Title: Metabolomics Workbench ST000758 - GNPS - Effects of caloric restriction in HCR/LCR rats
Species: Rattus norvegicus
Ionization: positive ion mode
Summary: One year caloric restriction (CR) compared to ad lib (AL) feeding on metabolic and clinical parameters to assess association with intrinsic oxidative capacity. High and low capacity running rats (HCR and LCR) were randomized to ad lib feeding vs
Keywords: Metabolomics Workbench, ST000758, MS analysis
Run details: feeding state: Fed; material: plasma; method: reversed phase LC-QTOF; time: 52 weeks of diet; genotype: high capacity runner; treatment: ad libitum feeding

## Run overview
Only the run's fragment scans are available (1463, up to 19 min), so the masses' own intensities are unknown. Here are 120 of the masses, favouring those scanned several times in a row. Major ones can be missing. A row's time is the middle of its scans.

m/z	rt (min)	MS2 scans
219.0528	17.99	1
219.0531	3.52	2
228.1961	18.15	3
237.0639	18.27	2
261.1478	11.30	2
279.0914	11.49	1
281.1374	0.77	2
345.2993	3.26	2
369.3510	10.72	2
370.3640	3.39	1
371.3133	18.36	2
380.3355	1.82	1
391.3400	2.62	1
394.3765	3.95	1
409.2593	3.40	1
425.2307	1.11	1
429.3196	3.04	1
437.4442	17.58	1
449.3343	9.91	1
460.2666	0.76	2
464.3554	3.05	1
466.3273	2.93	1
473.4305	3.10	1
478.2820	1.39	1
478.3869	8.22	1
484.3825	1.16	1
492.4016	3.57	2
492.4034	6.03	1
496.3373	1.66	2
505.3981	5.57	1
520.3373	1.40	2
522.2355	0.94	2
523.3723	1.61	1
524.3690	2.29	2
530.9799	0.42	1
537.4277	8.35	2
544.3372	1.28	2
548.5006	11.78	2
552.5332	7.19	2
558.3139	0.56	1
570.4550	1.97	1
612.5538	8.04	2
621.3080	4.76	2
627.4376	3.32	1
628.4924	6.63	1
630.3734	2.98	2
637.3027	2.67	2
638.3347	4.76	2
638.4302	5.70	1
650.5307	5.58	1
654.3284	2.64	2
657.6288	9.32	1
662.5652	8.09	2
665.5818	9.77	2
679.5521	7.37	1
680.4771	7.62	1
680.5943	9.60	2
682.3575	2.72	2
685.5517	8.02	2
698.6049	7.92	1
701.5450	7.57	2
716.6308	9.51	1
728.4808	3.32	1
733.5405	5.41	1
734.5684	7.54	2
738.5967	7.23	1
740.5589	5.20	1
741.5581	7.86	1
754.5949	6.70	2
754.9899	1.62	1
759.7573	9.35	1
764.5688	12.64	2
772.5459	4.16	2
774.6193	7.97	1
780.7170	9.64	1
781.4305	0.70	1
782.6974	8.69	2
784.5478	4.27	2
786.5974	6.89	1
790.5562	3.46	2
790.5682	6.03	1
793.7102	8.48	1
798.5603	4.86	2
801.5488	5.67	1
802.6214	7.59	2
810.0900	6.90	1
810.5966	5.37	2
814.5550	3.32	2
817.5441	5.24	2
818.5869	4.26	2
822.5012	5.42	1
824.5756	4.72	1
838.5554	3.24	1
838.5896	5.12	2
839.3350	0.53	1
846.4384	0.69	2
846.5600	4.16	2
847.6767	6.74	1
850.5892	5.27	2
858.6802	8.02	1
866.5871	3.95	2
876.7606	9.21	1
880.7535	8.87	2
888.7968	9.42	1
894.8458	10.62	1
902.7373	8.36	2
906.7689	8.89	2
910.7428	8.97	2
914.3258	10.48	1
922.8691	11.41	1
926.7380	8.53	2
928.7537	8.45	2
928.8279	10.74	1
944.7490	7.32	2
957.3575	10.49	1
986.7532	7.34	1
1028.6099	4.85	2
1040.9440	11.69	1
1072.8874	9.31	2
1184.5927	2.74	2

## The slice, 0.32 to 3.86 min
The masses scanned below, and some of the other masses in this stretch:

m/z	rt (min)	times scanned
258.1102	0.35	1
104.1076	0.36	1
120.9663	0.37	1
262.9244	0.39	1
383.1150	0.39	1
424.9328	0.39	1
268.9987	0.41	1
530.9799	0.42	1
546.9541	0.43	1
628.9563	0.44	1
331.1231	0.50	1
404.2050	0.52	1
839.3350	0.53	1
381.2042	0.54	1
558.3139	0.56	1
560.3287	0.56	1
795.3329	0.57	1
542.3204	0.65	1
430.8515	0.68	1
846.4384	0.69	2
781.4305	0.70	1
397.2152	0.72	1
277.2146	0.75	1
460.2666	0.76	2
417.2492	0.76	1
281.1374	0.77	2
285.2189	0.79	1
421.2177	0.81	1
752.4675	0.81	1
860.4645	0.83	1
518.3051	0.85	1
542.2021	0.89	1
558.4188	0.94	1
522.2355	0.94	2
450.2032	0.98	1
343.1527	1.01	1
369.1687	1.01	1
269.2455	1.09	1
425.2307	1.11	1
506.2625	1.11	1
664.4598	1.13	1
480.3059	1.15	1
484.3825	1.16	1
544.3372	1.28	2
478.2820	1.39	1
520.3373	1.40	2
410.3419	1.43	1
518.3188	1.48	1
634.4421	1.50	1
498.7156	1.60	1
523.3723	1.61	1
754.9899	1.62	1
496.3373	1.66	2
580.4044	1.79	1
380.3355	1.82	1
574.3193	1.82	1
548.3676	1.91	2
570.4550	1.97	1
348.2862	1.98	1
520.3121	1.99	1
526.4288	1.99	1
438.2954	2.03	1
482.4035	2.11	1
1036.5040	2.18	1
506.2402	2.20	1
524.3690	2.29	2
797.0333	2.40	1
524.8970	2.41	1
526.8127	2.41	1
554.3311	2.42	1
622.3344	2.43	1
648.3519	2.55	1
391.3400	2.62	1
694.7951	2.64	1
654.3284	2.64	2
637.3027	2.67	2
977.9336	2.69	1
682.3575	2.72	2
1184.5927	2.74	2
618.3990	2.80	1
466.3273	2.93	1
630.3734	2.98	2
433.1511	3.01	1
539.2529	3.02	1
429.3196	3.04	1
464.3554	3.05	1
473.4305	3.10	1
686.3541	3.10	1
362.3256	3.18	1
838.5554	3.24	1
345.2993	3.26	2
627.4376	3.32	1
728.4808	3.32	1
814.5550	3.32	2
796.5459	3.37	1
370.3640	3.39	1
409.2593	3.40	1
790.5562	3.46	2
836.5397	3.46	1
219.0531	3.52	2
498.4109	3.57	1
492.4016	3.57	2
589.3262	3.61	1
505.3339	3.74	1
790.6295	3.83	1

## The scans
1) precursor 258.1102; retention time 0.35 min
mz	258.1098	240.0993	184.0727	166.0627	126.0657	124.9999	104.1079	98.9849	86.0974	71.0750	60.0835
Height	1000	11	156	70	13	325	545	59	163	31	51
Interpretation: Putatively Glycero-3-phosphocholine (C8H20NO6P, [M+H]+): C[N+](C)(C)CCOP(=O)([O-])OCC(O)CO.
Peak assignments: 86.0974: C5H12N+; 98.9849: H4O4P+; 104.1079: C5H14NO+ choline; 124.9999: C2H6O4P+; 166.0627: C5H13NO3P+ (loss of C3H8O3); 184.0727: C5H15NO4P+ phosphocholine head group; 258.1098: precursor

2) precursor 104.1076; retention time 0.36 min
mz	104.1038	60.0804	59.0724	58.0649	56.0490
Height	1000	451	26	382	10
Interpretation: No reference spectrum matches. Formula: undetermined. By mass alone: 60.0804 C3H10N+, 58.0649 C3H8N+.

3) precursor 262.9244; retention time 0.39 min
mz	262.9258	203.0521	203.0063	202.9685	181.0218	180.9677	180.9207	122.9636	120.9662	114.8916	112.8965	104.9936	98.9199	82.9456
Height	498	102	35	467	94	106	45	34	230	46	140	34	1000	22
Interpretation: Reads as inorganic or metal-containing ion. Confidence 0.80.

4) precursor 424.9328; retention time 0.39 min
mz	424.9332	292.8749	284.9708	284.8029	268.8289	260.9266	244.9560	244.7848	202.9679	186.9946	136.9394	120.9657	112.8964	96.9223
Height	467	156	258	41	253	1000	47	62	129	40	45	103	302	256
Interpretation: Reads as inorganic or metal-containing ion. Confidence 0.80.

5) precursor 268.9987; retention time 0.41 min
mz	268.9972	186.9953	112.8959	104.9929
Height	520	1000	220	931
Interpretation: Likely salt cluster ion: C6H9O6Na4+. Confidence 0.97.

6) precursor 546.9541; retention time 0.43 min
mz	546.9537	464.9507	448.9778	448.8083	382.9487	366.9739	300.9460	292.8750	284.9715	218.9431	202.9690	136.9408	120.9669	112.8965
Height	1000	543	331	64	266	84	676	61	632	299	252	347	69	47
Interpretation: Reads as inorganic or metal-containing ion. Confidence 0.80.

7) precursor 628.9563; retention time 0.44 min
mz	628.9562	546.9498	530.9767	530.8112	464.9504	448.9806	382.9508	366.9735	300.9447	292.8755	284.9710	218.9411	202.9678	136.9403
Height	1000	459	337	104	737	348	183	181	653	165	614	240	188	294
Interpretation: Reads as inorganic or metal-containing ion. Confidence 0.80.

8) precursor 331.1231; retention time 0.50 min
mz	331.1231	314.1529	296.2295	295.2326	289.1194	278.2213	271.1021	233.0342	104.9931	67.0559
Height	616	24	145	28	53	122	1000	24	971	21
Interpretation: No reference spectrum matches. Formula candidates: C12H19N4O7+ 0.09.

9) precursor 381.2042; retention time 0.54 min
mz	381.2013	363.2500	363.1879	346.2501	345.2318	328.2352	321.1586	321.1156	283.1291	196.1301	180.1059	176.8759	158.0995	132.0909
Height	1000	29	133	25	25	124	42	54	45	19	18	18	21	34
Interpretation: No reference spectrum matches. Formula: undetermined. Precursor loses HCl to 345.2318.

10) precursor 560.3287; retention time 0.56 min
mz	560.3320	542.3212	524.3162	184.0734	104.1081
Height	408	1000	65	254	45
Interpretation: Tentatively the lipid LPC 20:4;O (C28H50NO8P, [M+H]+). This scan alone may not settle the call. Confidence 0.69.
Peak assignments: 104.1081: C5H14NO+; 184.0734: C5H15NO4P+; 524.3162: C28H47NO6P+ (loss of 2 H2O); 542.3212: C28H49NO7P+ (loss of H2O); 560.3320: precursor

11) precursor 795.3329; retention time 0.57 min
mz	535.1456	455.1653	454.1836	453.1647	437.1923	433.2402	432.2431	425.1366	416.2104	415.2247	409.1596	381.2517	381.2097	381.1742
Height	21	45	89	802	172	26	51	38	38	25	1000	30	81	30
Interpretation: The ion is C44H52NaO12+. Confidence 0.96.
Peak assignments: 381.2097: C17H33O9+; 453.1647: C27H26NaO5+

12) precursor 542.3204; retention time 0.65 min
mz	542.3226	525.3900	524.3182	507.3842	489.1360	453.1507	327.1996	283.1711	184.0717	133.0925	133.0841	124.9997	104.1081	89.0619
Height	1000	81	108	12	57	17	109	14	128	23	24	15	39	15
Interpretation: LPC 20:5, C28H48NO7P, [M+H]+; lysophosphatidylcholine by its class-specific fragments. The chain is known only by its carbons and double bonds.
Peak assignments: 104.1081: C5H14NO+; 124.9997: C2H6O4P+; 283.1711: C19H23O2+; 524.3182: C28H47NO6P+ (loss of H2O); 542.3226: precursor

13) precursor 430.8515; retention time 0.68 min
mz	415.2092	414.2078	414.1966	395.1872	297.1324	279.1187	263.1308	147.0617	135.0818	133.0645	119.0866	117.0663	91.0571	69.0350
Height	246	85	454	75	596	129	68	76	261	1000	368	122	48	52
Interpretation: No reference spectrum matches. Formula: undetermined. By mass alone: 135.0818 C9H11O+, 119.0866 C9H11+.

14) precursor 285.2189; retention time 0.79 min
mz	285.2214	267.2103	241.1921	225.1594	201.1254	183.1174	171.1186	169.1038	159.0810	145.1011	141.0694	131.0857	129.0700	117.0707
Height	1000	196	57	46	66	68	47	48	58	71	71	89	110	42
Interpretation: The ion is C20H29O+. Confidence 1.00.
Peak assignments: 117.0707: C9H9+; 129.0700: C10H9+; 131.0857: C10H11+; 141.0694: C11H9+; 145.1011: C11H13+; 159.0810: C11H11O+; 183.1174: C14H15+; 267.2103: C20H27+ (loss of H2O); 285.2214: precursor

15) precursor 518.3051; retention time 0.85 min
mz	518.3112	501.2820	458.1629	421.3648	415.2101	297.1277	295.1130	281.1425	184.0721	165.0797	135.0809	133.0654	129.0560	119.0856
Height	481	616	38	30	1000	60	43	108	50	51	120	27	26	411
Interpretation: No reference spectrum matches. Formula candidates: C24H44N3O9+ 0.74; C25H48N3O4S2+ 0.17. Assuming C24H44N3O9+: peaks explained: 501.2820 C24H41N2O9+, 415.2101 C19H31N2O8+, 297.1277 C10H21N2O8+, 295.1130 C10H19N2O8+, 135.0809 C9H11O+, 119.0856 C9H11+. Precursor loses NH3 to 501.2820.

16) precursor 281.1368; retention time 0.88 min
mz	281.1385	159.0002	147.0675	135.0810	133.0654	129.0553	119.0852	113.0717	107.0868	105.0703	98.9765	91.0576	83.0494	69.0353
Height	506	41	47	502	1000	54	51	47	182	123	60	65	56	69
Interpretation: The ion is C15H21O5+. Confidence 0.99.
Peak assignments: 83.0494: C5H7O+; 105.0703: C8H9+; 107.0868: C8H11+; 119.0852: C9H11+; 129.0553: C6H9O3+; 133.0654: C9H9O+; 135.0810: C9H11O+; 281.1385: precursor

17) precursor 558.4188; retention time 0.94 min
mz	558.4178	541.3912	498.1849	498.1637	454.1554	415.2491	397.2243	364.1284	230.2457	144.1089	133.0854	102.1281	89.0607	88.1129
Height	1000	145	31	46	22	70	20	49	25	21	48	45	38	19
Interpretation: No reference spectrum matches. Formula: undetermined. By mass alone: 102.1281 C6H16N+, 89.0607 C4H9O2+, 88.1129 C5H14N+. Commonly read as 89.0607 (polyethylene glycol unit), though other structures fit.

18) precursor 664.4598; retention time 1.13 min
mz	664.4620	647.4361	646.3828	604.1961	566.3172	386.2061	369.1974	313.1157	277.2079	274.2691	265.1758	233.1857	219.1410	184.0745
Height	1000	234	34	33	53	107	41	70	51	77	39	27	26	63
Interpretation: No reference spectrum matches. Formula: undetermined. Precursor loses NH3 to 647.4361.

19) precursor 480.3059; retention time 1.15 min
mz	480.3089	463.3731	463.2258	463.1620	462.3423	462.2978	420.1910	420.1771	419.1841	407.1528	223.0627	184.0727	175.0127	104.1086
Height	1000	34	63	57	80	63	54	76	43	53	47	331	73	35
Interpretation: Fragments are those of a lysophosphatidylcholine. Mass fits LPC 15:1, C23H46NO7P, as [M+H]+.
Peak assignments: 184.0727: C5H15NO4P+; 462.2978: C23H45NO6P+ (loss of H2O); 480.3089: precursor

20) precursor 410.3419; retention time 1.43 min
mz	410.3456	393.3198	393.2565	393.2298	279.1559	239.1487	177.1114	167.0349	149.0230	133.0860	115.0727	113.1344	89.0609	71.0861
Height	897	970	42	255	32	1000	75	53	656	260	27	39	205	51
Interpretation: C21H48NO6+; most likely C21H44O6 as [M+NH4]+. No structure assigned. Confidence 0.98. Class: Organooxygen compounds.
Peak assignments: 71.0861: C5H11+; 239.1487: C10H23O6+; 393.3198: C21H45O6+ (loss of NH3); 410.3456: precursor
Candidates for C21H44O6 [M+NH4]+, with the chance of each: 2-[2-[2-[2-(2-undecoxyethoxy)ethoxy]ethoxy]ethoxy]ethanol, CCCCCCCCCCCOCCOCCOCCOCCOCCO: 0.38; CCCCCCC(C)CCCOCCOCCOCCOCCOCCO: 0.10; CCCCCCCC(C)CCOCCOCCOCCOCCOCCO: 0.10; CC(C)CCCCCCCCOCCOCCOCCOCCOCCO: 0.04; CCCCC(CC)CCCCOCCOCCOCCOCCOCCO: 0.03; something else: 0.35

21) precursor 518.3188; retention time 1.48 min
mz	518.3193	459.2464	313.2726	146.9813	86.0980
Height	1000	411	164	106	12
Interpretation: Tentatively the lipid LPC 16:0 (C24H50NO7P, [M+Na]+). Confidence 0.64.
Peak assignments: 146.9813: C2H5NaO4P+; 313.2726: C19H37O3+; 459.2464: C21H41NaO7P+ (loss of C3H9N); 518.3193: precursor

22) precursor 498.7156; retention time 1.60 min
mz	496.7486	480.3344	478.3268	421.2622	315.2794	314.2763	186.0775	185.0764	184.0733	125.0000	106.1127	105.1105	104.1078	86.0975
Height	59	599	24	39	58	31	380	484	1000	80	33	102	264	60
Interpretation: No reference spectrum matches. Formula: undetermined. By mass alone: 104.1078 C5H14NO+, 86.0975 C5H12N+. Commonly read as 104.1078 (choline), though other structures fit.

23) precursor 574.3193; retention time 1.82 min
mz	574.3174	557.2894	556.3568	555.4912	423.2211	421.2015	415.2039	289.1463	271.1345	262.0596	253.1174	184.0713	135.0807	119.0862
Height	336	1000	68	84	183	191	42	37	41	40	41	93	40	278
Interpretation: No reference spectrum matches. Formula candidates: C32H45N3NaO5+ 0.09. By mass alone: 119.0862 C9H11+.

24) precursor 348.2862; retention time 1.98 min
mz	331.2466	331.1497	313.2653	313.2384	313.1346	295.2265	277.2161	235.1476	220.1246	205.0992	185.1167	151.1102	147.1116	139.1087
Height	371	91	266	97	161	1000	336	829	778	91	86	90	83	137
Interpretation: Best ion formula, uncertain: C22H38NO2+. This scan alone may not settle the call.

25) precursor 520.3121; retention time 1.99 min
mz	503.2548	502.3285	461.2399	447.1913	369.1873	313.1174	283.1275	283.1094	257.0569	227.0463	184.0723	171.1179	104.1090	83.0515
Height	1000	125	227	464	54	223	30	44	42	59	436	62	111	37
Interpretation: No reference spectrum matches. Formula: undetermined. Precursor loses C3H9N to 461.2399. By mass alone: 171.1179 C13H15+.

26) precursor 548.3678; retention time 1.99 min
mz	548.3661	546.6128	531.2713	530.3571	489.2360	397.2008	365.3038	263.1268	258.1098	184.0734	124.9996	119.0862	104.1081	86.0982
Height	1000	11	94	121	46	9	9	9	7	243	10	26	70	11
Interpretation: lysophosphatidylcholine; LPC 20:2; C28H54NO7P; [M+H]+.
Peak assignments: 104.1081: C5H14NO+; 119.0862: C9H11+; 124.9996: C2H6O4P+; 184.0734: C5H15NO4P+; 548.3661: precursor

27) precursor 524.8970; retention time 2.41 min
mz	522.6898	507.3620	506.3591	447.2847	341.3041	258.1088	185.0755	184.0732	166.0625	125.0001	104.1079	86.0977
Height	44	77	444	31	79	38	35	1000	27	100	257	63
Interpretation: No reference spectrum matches. Formula: undetermined. By mass alone: 104.1079 C5H14NO+, 86.0977 C5H12N+. Commonly read as 104.1079 (choline), though other structures fit.

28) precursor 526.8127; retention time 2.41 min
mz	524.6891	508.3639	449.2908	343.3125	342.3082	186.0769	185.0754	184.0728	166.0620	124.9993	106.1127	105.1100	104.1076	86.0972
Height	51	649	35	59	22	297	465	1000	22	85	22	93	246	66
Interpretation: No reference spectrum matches. Formula: undetermined. By mass alone: 104.1076 C5H14NO+, 86.0972 C5H12N+. Commonly read as 104.1076 (choline), though other structures fit.

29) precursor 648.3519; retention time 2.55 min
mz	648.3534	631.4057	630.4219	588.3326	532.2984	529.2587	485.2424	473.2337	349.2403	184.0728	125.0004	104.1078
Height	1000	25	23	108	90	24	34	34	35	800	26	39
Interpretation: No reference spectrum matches. Formula candidates: C38H50NO8+ 0.13. Precursor loses C2H4O2 to 588.3326.

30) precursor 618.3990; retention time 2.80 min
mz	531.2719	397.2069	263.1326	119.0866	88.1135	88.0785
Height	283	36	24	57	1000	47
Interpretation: Best ion formula, uncertain: C33H57NNaO8+. Another ion of the same compound would help confirm this.

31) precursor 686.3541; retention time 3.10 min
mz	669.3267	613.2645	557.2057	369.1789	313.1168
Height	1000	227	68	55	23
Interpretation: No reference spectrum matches. Formula candidates: C41H49N3NaO5+ 0.15; C37H52NO11+ 0.09.

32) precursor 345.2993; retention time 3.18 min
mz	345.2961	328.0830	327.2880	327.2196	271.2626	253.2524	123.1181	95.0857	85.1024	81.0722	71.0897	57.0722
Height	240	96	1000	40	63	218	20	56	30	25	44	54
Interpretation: The ion is C20H41O4+. Confidence 1.00.
Peak assignments: 95.0857: C7H11+; 253.2524: C17H33O+ (loss of C3H8O3); 271.2626: C17H35O2+ (loss of C3H6O2); 327.2880: C20H39O3+ (loss of H2O)

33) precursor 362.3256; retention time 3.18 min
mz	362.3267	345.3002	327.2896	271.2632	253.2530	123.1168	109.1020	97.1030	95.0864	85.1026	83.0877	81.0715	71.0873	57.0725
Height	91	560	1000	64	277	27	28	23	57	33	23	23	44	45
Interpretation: Probably MG 17:0, C20H40O4, as [M+NH4]+. Confidence 0.83.
Peak assignments: 95.0864: C7H11+; 253.2530: C17H33O+; 271.2632: C17H35O2+ (loss of C3H9NO2); 327.2896: C20H39O3+ (loss of H2O + NH3); 345.3002: C20H41O4+ (loss of NH3); 362.3267: precursor

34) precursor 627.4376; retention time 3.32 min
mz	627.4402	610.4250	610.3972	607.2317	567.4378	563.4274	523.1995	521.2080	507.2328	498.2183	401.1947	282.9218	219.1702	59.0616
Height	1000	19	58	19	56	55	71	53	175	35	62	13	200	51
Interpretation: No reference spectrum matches. Formula: undetermined. Precursor loses CH2O2 + H2O to 563.4274. By mass alone: 59.0616 C2H7N2+.

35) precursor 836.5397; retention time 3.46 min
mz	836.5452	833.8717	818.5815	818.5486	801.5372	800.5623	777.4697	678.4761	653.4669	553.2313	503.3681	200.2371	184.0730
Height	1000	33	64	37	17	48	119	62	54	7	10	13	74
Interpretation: Tentatively the lipid PC 36:4;O2 (C44H80NO10P, [M+Na]+). Another ion of the same compound would help confirm this. Confidence 0.68.
Peak assignments: 200.2371: C13H30N+; 777.4697: C41H71NaO10P+ (loss of C3H9N); 836.5452: precursor

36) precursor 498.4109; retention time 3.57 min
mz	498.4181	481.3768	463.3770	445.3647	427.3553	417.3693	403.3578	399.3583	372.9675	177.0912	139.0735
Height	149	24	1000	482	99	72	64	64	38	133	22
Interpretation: C29H56NO5+; most likely C29H52O5 as [M+NH4]+. No structure assigned. Confidence 0.98.
Peak assignments: 177.0912: C11H13O2+; 403.3578: C27H47O2+; 427.3553: C29H47O2+; 463.3770: C29H51O4+ (loss of H2O + NH3); 498.4181: precursor

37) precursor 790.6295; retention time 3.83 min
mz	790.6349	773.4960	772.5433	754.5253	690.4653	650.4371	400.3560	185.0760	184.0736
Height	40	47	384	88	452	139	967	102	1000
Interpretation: phosphatidylcholine; PC 36:0; C44H88NO8P; [M+H]+.
Peak assignments: 184.0736: C5H15NO4P+; 400.3560: C27H46NO+; 790.6349: precursor

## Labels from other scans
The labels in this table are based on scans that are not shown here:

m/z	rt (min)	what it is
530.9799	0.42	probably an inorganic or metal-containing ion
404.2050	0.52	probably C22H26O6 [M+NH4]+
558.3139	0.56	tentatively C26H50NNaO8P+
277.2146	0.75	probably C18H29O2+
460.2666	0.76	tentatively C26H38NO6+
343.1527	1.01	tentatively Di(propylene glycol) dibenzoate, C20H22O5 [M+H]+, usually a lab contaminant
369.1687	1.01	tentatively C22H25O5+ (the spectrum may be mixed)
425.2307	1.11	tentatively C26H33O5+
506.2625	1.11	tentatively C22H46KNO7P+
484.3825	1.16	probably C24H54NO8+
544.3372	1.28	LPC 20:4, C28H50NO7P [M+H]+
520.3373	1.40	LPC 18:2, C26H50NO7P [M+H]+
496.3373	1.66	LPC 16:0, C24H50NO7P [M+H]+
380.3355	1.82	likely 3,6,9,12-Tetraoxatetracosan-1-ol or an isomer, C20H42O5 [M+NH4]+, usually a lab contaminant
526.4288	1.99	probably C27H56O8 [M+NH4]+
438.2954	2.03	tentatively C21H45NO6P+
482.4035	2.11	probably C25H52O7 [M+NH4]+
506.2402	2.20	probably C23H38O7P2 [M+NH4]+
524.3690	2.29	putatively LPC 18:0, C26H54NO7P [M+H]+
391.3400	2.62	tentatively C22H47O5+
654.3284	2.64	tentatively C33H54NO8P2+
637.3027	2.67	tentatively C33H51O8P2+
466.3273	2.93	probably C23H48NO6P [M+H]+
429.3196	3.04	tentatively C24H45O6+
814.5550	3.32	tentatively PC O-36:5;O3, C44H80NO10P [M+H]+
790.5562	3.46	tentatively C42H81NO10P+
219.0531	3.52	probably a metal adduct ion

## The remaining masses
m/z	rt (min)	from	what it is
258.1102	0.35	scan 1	putatively Glycero-3-phosphocholine, C8H20NO6P [M+H]+
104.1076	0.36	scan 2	not assigned
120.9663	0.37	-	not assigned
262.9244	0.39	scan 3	probably an inorganic or metal-containing ion
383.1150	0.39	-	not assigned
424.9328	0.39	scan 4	probably an inorganic or metal-containing ion
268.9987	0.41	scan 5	probably a salt cluster ion
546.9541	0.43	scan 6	probably an inorganic or metal-containing ion
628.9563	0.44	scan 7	probably an inorganic or metal-containing ion
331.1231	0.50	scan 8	not assigned
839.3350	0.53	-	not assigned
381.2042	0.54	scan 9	not assigned
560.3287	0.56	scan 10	tentatively LPC 20:4;O, C28H50NO8P [M+H]+
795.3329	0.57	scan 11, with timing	probably [2M+Na]+ of the molecule that gives 404.2050 (C22H26O6)
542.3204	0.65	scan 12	LPC 20:5, C28H48NO7P [M+H]+
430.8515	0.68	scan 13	not assigned
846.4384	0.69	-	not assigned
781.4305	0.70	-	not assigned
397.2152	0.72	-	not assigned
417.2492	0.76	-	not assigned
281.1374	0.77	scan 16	C15H21O5+
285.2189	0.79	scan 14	C20H29O+
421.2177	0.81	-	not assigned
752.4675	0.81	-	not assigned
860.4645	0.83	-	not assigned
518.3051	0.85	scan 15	not assigned
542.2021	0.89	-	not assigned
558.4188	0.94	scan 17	not assigned
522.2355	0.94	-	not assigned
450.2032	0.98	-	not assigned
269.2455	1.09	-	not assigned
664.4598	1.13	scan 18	not assigned
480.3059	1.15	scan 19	LPC 15:1, C23H46NO7P [M+H]+
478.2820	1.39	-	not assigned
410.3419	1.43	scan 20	probably C21H44O6 [M+NH4]+
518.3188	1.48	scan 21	tentatively LPC 16:0, C24H50NO7P [M+Na]+
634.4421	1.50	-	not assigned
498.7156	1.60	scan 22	not assigned
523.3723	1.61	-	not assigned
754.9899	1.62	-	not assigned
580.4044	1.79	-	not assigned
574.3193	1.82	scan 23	not assigned
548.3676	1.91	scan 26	LPC 20:2, C28H54NO7P [M+H]+
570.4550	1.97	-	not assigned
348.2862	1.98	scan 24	tentatively C22H38NO2+
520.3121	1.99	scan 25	not assigned
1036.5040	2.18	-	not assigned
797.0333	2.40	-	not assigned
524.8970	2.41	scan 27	not assigned
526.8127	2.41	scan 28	not assigned
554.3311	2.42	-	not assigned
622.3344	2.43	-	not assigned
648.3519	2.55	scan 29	not assigned
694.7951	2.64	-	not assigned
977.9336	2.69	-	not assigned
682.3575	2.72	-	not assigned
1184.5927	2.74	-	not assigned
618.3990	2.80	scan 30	tentatively C33H57NNaO8+
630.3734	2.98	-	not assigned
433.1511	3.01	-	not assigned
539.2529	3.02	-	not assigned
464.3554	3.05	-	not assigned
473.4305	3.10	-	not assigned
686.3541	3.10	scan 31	not assigned
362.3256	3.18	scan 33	likely MG 17:0, C20H40O4 [M+NH4]+
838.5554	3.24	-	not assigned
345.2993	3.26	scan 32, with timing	probably [M+H]+ of the molecule that gives 362.3256 (likely MG 17:0)
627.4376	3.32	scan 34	not assigned
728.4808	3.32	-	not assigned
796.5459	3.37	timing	probably [M+H-H2O]+ of the molecule that gives 814.5550 (tentatively PC O-36:5;O3)
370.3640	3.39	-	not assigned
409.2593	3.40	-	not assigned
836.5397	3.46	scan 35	tentatively PC 36:4;O2, C44H80NO10P [M+Na]+
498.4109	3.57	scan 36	probably C29H52O5 [M+NH4]+
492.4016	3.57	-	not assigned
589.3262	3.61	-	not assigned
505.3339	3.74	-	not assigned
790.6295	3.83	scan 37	PC 36:0, C44H88NO8P [M+H]+

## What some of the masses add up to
- At 0.52 min, 2 masses probably come from one molecule, C22H26O6: 404.2050 [M+NH4]+ and 795.3329 [2M+Na]+.
- At 3.18 min, 2 masses probably come from one molecule, likely MG 17:0 (C20H40O4): 362.3256 [M+NH4]+ and 345.2993 [M+H]+.
- At 3.32 min, 2 masses probably come from one molecule, tentatively PC O-36:5;O3 (C44H80NO10P): 814.5550 [M+H]+ and 796.5459 [M+H-H2O]+.